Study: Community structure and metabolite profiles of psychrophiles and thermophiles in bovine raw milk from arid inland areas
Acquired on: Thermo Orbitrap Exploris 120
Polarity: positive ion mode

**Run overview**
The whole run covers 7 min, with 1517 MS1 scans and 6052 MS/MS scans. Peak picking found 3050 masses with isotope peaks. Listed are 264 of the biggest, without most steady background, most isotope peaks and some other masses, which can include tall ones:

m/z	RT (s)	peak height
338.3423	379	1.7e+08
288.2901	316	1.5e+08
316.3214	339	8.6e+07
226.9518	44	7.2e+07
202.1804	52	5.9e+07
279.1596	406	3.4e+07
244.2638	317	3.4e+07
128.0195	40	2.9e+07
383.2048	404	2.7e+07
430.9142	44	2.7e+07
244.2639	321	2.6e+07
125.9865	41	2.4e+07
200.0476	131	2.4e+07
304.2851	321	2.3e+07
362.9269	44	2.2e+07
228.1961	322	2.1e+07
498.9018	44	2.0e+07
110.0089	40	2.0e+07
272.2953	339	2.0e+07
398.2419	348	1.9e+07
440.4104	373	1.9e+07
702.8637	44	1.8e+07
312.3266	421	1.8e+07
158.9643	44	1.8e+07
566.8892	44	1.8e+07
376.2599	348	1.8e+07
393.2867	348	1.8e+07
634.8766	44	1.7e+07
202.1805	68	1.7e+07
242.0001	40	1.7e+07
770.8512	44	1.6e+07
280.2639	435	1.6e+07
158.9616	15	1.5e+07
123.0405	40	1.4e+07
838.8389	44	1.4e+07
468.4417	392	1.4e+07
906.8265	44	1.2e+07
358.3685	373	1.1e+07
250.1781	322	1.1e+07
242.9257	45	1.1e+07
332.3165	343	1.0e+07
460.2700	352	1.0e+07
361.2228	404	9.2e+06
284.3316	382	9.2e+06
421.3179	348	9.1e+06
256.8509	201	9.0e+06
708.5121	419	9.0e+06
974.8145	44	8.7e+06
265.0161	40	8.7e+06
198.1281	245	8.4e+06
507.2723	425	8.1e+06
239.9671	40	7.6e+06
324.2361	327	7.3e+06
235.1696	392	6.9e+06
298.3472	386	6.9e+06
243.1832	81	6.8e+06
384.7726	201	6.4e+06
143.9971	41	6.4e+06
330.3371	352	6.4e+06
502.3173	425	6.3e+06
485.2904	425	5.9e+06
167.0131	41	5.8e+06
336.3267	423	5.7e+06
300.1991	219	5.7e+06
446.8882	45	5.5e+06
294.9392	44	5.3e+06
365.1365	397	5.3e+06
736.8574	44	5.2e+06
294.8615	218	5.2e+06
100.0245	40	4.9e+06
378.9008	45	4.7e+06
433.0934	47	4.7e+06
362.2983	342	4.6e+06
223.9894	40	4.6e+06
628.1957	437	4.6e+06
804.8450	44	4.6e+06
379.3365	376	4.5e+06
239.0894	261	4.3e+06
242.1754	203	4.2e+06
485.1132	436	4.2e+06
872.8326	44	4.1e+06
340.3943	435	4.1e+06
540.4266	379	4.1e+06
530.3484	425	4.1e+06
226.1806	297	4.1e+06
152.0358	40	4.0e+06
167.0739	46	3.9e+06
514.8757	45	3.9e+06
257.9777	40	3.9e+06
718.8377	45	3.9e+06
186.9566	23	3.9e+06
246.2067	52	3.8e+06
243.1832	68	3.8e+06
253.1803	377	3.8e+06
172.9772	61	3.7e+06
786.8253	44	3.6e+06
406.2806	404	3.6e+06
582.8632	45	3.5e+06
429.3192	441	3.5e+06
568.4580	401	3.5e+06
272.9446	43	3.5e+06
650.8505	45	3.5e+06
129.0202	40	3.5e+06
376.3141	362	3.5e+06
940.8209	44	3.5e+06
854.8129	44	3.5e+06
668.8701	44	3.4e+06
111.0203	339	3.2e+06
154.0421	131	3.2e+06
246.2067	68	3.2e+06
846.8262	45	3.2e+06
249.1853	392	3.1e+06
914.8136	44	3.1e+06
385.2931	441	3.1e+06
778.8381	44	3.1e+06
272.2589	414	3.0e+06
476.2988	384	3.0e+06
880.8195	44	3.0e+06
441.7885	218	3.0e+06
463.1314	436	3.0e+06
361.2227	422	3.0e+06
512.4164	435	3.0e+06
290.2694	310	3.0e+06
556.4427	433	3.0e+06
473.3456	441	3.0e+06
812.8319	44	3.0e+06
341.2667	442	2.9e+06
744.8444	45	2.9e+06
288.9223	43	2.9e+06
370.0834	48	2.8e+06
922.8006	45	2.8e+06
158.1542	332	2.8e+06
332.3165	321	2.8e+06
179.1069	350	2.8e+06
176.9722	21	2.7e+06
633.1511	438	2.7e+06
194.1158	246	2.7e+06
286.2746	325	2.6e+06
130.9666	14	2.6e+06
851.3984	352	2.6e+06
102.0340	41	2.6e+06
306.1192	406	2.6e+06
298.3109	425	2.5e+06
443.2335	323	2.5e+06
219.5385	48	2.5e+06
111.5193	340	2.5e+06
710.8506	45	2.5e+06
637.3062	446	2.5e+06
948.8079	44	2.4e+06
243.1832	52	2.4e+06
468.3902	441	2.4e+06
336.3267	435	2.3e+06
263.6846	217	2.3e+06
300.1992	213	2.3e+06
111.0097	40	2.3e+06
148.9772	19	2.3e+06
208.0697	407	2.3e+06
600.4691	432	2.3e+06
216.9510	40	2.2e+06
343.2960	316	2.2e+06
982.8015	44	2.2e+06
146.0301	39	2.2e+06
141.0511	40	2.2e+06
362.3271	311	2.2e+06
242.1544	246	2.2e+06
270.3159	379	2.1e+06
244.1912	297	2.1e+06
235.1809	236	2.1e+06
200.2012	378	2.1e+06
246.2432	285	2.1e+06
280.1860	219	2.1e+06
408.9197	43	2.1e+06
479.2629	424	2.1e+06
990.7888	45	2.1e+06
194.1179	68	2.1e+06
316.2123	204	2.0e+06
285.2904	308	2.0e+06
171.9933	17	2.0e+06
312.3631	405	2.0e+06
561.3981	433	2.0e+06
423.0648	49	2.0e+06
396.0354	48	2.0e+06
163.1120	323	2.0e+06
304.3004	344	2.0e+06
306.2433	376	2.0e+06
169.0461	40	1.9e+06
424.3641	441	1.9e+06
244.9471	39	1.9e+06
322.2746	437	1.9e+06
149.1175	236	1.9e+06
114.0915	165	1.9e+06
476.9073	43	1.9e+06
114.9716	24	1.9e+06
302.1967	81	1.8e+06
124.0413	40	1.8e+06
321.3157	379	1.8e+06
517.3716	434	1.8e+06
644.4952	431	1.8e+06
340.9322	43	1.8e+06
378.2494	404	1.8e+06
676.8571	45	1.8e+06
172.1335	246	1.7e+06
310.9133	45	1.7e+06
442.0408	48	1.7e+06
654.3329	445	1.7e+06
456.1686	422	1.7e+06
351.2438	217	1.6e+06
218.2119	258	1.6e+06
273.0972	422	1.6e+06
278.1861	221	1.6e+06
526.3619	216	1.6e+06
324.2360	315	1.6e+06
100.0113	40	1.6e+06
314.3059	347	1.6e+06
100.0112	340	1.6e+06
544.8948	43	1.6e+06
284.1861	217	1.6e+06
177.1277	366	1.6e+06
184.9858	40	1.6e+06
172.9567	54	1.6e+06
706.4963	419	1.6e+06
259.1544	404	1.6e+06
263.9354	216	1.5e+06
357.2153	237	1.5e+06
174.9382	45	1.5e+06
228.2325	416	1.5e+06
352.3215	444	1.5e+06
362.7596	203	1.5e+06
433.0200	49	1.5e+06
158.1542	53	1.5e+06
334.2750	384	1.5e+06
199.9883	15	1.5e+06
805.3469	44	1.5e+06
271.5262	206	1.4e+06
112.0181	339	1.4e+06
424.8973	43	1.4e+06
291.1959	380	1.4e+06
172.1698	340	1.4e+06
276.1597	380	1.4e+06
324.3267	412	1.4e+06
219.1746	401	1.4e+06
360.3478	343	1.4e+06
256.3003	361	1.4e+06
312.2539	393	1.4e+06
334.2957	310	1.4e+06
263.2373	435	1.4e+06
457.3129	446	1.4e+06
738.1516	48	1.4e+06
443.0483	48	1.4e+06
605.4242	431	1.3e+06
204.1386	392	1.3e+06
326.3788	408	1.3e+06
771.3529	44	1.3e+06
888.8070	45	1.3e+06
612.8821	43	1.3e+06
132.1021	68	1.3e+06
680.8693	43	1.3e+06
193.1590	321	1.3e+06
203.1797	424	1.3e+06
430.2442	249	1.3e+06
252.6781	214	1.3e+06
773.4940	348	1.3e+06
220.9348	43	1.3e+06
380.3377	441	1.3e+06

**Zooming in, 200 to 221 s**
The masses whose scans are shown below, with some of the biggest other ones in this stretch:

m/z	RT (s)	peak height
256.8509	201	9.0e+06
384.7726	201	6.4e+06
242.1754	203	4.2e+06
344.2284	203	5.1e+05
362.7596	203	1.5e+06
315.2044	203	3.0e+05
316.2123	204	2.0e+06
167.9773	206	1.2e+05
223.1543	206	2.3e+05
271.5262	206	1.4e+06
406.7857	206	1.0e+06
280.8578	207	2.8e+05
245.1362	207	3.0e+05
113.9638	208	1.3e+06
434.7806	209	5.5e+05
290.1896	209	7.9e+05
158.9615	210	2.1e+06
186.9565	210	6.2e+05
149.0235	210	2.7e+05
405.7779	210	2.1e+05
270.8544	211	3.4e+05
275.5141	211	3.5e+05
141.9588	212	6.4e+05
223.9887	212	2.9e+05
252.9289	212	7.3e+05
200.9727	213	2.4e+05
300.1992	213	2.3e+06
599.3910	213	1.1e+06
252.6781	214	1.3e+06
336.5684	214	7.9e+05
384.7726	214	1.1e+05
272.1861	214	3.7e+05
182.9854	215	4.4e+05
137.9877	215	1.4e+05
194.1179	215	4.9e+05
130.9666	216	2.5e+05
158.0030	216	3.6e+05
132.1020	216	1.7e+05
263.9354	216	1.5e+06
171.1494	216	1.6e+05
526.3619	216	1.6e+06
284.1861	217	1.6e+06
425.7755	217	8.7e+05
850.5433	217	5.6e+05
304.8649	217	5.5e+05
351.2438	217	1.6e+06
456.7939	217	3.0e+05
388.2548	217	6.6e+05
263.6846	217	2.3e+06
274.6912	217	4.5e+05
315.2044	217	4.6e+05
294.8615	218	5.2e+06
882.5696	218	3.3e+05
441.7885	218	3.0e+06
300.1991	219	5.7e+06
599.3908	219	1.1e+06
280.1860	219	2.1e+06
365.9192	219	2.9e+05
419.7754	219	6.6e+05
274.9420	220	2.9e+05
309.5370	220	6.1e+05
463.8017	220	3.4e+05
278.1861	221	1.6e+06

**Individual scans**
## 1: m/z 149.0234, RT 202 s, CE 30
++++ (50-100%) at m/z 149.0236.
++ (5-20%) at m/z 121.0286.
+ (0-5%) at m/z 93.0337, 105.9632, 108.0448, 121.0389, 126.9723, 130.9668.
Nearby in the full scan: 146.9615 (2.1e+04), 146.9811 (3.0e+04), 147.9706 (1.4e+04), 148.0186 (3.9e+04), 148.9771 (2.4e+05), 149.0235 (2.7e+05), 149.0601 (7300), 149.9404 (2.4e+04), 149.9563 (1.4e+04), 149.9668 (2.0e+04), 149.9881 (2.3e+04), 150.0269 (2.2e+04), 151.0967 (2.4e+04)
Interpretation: The ion is C8H5O3+. May be an in-source fragment.

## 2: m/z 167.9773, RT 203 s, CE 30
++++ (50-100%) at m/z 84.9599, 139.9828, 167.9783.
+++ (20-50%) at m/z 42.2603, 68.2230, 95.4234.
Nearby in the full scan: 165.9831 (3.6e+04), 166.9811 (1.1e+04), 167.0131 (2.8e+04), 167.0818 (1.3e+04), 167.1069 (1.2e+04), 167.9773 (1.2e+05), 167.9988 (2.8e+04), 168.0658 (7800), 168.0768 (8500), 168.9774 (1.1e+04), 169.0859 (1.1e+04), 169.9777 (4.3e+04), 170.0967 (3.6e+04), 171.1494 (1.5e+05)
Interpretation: Reads as inorganic or metal-containing ion. This scan alone may not settle the call.

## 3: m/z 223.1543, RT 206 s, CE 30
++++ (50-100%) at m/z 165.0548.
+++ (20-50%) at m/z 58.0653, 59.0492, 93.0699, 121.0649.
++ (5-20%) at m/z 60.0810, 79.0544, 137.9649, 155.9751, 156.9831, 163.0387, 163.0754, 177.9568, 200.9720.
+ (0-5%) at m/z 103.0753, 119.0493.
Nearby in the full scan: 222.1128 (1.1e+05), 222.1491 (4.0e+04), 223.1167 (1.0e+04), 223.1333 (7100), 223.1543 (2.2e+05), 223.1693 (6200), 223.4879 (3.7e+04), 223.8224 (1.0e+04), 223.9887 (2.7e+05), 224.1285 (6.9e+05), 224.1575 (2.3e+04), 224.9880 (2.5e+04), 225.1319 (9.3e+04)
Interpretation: Tentative composition C10H23O5+. Some main peaks are unassigned, so the spectrum may be mixed.

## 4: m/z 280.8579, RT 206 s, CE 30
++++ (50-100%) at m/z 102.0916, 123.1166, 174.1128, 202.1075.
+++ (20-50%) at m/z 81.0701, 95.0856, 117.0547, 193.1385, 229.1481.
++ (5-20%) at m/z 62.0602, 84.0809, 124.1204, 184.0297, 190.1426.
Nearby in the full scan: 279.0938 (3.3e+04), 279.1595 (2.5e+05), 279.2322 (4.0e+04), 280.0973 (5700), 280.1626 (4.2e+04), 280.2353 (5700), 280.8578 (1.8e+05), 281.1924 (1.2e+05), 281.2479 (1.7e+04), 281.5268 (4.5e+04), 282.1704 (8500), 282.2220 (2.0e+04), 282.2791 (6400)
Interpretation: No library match. No confident formula. Small ions: 62.0602 C2H8NO+. The spectrum may be mixed.

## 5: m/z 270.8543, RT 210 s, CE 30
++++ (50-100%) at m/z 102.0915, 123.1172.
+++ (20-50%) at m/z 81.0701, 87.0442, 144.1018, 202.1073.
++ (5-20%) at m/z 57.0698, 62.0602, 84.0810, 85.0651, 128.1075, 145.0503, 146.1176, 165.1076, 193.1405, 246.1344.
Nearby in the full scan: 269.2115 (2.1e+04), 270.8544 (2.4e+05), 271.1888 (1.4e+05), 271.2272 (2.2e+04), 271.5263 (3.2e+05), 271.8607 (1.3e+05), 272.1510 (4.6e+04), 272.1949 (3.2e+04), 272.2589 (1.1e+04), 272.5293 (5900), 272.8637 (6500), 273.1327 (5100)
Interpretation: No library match. No confident formula. Small ions: 62.0602 C2H8NO+, 57.0698 C4H9+. The spectrum may be mixed.

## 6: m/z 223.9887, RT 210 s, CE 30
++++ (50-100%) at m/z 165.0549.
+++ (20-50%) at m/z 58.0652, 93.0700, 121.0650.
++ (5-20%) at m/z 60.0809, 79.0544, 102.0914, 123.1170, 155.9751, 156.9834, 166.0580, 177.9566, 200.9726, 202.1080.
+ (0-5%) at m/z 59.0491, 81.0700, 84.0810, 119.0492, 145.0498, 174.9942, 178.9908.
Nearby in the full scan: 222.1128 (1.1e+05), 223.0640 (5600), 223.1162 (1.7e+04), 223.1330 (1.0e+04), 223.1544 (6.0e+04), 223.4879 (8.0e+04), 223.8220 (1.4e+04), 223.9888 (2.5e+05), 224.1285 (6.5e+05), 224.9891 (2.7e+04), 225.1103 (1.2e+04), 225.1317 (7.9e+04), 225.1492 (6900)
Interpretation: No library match. No confident formula. The spectrum may be mixed.

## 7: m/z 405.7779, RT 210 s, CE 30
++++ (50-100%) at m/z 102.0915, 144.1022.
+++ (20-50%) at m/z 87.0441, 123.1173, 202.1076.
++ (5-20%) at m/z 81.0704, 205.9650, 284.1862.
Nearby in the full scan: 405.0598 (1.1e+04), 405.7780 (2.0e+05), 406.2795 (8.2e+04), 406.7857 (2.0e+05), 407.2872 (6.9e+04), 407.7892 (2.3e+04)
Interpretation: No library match. No confident formula. Small ions: 144.1022 C7H14NO2+, 123.1173 C9H15+, 102.0915 C5H12NO+, 87.0441 C4H7O2+, 81.0704 C6H9+.

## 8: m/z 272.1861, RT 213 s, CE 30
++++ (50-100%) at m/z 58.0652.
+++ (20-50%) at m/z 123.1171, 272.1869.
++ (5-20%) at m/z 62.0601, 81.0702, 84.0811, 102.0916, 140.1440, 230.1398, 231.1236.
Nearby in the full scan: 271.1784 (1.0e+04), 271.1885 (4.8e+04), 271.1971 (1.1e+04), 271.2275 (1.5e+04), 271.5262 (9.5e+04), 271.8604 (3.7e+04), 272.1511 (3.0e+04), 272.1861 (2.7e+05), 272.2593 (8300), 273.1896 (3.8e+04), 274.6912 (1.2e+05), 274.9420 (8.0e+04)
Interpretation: Likely formula C14H25NO4 ([M+H]+, ion C14H26NO4+). Likely class: Fatty Acyls.
Annotated peaks: 58.0652: C3H8N+; 62.0601: C2H8NO+; 81.0702: C6H9+ loss of C8H17NO4; 84.0811: C5H10N+ loss of C9H16O4; 102.0916: C5H12NO+ loss of C9H14O3; 123.1171: C9H15+ loss of C5H11NO4; 140.1440: C9H18N+ loss of C5H8O4; 230.1398: C11H20NO4+ loss of C3H6; 272.1869: C14H26NO4+ (precursor)
Possible structures for C14H25NO4 [M+H]+ (probability): COC(=O)CCC(=O)OC1CC(C)(C)NC(C)(C)C1 0.25; CC1(C)CC(OC(=O)CCCC(=O)O)CC(C)(C)N1 0.23; CC(CC(=O)OC1CC(C)(C)NC(C)(C)C1)C(=O)O 0.04; not listed 0.48

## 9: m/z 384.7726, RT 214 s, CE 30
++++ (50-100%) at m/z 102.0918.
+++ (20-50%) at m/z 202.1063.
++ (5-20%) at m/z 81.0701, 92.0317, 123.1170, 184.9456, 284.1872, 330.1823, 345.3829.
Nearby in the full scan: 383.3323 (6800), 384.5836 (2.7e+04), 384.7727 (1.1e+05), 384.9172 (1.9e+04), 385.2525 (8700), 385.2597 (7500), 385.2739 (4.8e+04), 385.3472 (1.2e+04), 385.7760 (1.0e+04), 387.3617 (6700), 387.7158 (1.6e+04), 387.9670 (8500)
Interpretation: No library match. No confident formula. Small ions: 123.1170 C9H15+, 102.0918 C5H12NO+, 81.0701 C6H9+. The spectrum may be mixed.

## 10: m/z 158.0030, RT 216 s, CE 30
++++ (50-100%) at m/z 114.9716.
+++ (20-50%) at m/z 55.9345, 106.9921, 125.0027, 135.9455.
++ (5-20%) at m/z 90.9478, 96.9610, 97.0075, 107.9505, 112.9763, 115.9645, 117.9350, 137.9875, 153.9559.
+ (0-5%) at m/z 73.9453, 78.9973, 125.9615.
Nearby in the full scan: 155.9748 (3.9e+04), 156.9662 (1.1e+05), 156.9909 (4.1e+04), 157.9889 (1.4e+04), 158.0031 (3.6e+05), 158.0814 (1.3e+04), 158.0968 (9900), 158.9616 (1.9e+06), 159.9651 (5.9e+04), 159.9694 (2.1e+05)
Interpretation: Reads as inorganic or metal-containing ion.

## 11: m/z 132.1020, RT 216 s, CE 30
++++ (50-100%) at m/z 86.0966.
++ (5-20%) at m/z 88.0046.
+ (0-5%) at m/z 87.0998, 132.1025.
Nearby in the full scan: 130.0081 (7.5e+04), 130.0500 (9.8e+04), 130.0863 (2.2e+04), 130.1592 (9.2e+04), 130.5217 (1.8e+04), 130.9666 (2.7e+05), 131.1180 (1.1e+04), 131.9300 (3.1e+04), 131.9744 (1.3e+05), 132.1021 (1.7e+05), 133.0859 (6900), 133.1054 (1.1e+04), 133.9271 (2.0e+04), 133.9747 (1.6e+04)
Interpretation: [M+H]+ of C6H13NO2; a weak lead is Leucine, CC(C)CC(N)C(=O)O or something close to it. Likely class: Carboxylic acids and derivatives.
Annotated peaks: 86.0966: C5H12N+ loss of CH2O2; 132.1025: C6H14NO2+ (precursor)

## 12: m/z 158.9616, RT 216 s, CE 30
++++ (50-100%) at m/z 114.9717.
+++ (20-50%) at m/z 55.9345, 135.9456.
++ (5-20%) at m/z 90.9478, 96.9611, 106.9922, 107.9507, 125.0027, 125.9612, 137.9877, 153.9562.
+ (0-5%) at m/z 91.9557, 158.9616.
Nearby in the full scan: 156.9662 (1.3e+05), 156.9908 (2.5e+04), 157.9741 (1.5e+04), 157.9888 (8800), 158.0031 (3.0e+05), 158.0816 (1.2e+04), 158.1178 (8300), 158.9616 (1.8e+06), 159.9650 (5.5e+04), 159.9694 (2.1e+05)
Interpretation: Reads as salt cluster ion.

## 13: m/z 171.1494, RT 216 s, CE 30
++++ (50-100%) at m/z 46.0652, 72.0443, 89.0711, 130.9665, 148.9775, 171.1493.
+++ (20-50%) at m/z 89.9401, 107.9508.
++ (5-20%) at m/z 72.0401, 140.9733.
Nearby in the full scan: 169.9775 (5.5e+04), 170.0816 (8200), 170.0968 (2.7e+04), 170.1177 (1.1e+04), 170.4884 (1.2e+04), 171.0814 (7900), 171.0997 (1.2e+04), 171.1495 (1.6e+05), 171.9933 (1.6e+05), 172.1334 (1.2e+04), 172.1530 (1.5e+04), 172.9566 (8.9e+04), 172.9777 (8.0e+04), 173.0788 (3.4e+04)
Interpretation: Tentative composition C9H19N2O+.

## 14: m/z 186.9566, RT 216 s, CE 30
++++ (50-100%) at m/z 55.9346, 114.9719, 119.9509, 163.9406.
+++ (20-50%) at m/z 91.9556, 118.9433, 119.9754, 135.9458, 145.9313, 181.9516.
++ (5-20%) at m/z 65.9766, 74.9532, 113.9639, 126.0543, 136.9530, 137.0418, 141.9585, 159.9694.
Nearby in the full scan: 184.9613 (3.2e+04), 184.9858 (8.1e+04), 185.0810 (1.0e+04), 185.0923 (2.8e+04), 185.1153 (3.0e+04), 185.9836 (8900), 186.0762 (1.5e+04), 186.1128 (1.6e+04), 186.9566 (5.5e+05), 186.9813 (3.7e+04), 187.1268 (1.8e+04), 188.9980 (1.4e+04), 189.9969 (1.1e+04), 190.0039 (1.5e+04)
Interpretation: Reads as inorganic or metal-containing ion.

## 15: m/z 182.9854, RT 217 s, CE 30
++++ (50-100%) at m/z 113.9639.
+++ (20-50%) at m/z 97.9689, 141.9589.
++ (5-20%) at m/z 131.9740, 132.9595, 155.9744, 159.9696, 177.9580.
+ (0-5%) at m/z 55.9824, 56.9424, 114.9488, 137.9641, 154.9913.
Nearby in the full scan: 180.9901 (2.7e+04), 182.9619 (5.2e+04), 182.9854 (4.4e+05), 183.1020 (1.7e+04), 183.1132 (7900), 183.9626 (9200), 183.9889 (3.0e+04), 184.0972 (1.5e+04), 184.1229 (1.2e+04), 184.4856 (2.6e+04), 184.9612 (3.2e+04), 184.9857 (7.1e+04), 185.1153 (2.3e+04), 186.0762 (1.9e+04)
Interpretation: Reads as inorganic or metal-containing ion.

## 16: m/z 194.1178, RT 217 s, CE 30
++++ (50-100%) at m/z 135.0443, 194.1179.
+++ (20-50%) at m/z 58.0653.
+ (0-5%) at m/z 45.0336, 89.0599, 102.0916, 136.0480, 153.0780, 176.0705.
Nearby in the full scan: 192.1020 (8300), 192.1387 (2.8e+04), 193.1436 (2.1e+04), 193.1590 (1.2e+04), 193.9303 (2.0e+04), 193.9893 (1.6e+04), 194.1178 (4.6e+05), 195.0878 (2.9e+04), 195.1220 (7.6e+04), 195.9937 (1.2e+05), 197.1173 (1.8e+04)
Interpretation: [M]+ of C11H16NO2; best candidate, uncertain: (4-carboxyphenyl)methyl-trimethylazanium, C[N+](C)(C)Cc1ccc(C(=O)O)cc1.
Annotated peaks: 45.0336: C2H5O+ loss of C9H11NO; 58.0653: C3H8N+ loss of C8H8O2; 102.0916: C5H12NO+ loss of C6H4O; 135.0443: C8H7O2+ loss of C3H9N; 194.1179: C11H16NO2+ (precursor)
Possible structures for C11H16NO2 [M]+ (probability): (4-carboxyphenyl)methyl-trimethylazanium, C[N+](C)(C)Cc1ccc(C(=O)O)cc1 0.55; (3-carboxyphenyl)methyl-trimethylazanium, C[N+](C)(C)Cc1cccc(C(=O)O)c1 0.06; not listed 0.39

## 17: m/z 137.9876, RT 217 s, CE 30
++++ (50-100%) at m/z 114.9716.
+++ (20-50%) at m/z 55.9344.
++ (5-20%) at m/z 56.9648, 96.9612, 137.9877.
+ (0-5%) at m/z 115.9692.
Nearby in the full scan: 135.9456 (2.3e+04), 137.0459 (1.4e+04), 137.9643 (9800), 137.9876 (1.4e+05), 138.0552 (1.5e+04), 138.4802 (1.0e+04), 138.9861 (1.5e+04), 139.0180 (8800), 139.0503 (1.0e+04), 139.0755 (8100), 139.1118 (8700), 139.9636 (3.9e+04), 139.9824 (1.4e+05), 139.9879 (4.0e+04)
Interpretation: Reads as inorganic or metal-containing ion.

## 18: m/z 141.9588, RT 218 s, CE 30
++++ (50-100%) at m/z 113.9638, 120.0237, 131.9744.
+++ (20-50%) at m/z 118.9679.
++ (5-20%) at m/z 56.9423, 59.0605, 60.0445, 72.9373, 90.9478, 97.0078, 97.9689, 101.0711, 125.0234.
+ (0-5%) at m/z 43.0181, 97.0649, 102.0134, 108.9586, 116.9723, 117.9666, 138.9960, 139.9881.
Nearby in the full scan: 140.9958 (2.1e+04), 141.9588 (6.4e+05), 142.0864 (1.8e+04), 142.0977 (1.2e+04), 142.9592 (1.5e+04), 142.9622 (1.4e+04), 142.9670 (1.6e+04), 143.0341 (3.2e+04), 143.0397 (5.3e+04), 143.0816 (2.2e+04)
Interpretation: Reads as inorganic or metal-containing ion.

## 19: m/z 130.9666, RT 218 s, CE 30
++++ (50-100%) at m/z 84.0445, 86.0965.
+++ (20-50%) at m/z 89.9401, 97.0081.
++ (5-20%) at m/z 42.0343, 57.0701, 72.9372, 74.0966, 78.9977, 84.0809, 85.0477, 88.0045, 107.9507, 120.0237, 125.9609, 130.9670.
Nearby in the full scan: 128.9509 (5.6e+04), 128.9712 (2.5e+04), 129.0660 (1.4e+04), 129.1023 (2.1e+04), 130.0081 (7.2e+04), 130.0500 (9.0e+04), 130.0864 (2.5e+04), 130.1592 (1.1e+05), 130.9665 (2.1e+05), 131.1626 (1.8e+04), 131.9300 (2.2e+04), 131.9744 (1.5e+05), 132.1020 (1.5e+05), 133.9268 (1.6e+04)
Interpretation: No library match. No confident formula.

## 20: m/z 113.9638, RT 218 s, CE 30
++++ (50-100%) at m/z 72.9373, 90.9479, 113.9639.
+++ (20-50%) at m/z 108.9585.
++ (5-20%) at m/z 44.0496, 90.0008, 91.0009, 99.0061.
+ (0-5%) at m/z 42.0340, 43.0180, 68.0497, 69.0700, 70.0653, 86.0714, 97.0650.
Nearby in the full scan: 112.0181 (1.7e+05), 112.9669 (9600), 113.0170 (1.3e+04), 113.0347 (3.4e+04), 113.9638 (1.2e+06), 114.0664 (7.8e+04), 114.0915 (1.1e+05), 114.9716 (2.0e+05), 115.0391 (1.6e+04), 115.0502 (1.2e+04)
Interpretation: Reads as iron adduct ion (FeC2H4NO+).

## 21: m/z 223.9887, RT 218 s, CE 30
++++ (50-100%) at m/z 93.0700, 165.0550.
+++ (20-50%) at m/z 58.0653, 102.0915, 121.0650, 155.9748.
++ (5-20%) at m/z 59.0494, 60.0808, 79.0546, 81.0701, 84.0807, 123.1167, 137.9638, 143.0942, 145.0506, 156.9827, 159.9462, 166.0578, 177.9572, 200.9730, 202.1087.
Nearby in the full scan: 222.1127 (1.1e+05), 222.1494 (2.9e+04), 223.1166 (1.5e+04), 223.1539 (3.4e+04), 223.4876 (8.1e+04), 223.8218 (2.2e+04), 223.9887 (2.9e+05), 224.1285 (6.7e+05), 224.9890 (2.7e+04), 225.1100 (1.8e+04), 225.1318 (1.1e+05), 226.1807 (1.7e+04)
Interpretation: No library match. No confident formula. The spectrum may be mixed.

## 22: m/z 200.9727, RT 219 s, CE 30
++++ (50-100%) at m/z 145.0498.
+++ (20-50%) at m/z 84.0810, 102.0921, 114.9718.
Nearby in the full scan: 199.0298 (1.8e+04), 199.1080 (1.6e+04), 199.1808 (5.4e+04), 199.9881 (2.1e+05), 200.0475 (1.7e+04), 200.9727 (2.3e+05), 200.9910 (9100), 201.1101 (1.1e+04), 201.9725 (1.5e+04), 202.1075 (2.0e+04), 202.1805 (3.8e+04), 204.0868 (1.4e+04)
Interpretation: Reads as inorganic or metal-containing ion. This scan alone may not settle the call.

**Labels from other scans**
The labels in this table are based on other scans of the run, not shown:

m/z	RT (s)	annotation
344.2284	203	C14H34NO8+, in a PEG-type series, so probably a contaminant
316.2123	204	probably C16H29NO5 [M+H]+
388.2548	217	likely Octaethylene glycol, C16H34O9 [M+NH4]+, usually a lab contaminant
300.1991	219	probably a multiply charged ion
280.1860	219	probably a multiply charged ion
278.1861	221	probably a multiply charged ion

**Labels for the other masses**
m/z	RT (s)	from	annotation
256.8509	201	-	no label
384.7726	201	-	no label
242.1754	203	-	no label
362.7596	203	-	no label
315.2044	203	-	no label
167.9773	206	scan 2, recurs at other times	probably an inorganic or metal-containing ion (perhaps background, or a peak's tail)
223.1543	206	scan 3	tentatively C10H23O5+ (the spectrum may be mixed)
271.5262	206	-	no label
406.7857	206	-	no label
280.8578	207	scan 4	no label
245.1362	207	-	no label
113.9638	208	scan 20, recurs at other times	probably an iron adduct ion (perhaps background, or a peak's tail)
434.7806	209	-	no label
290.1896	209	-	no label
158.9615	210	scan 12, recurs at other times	probably a salt cluster ion (perhaps background, or a peak's tail)
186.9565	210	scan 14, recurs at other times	probably an inorganic or metal-containing ion (perhaps background, or a peak's tail)
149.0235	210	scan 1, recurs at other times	probably C8H5O3+ (perhaps background, or a peak's tail)
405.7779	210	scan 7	no label
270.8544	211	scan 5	no label
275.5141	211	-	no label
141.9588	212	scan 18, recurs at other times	probably an inorganic or metal-containing ion (perhaps background, or a peak's tail)
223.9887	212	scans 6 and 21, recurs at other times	no label (perhaps background, or a peak's tail)
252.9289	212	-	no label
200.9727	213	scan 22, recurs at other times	probably an inorganic or metal-containing ion (perhaps background, or a peak's tail)
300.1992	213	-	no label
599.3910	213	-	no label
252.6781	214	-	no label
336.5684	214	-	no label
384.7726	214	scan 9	no label
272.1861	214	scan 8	probably C14H25NO4 [M+H]+
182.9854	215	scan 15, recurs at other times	probably an inorganic or metal-containing ion (perhaps background, or a peak's tail)
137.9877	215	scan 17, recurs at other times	probably an inorganic or metal-containing ion (perhaps background, or a peak's tail)
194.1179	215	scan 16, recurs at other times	tentatively (4-carboxyphenyl)methyl-trimethylazanium, C11H16NO2 [M]+, usually a lab contaminant (perhaps background, or a peak's tail)
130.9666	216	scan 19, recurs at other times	no label (perhaps background, or a peak's tail)
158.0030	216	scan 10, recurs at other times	probably an inorganic or metal-containing ion (perhaps background, or a peak's tail)
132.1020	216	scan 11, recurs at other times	tentatively Leucine or an isomer, C6H13NO2 [M+H]+ (perhaps background, or a peak's tail)
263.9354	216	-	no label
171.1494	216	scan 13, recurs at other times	tentatively C9H19N2O+ (perhaps background, or a peak's tail)
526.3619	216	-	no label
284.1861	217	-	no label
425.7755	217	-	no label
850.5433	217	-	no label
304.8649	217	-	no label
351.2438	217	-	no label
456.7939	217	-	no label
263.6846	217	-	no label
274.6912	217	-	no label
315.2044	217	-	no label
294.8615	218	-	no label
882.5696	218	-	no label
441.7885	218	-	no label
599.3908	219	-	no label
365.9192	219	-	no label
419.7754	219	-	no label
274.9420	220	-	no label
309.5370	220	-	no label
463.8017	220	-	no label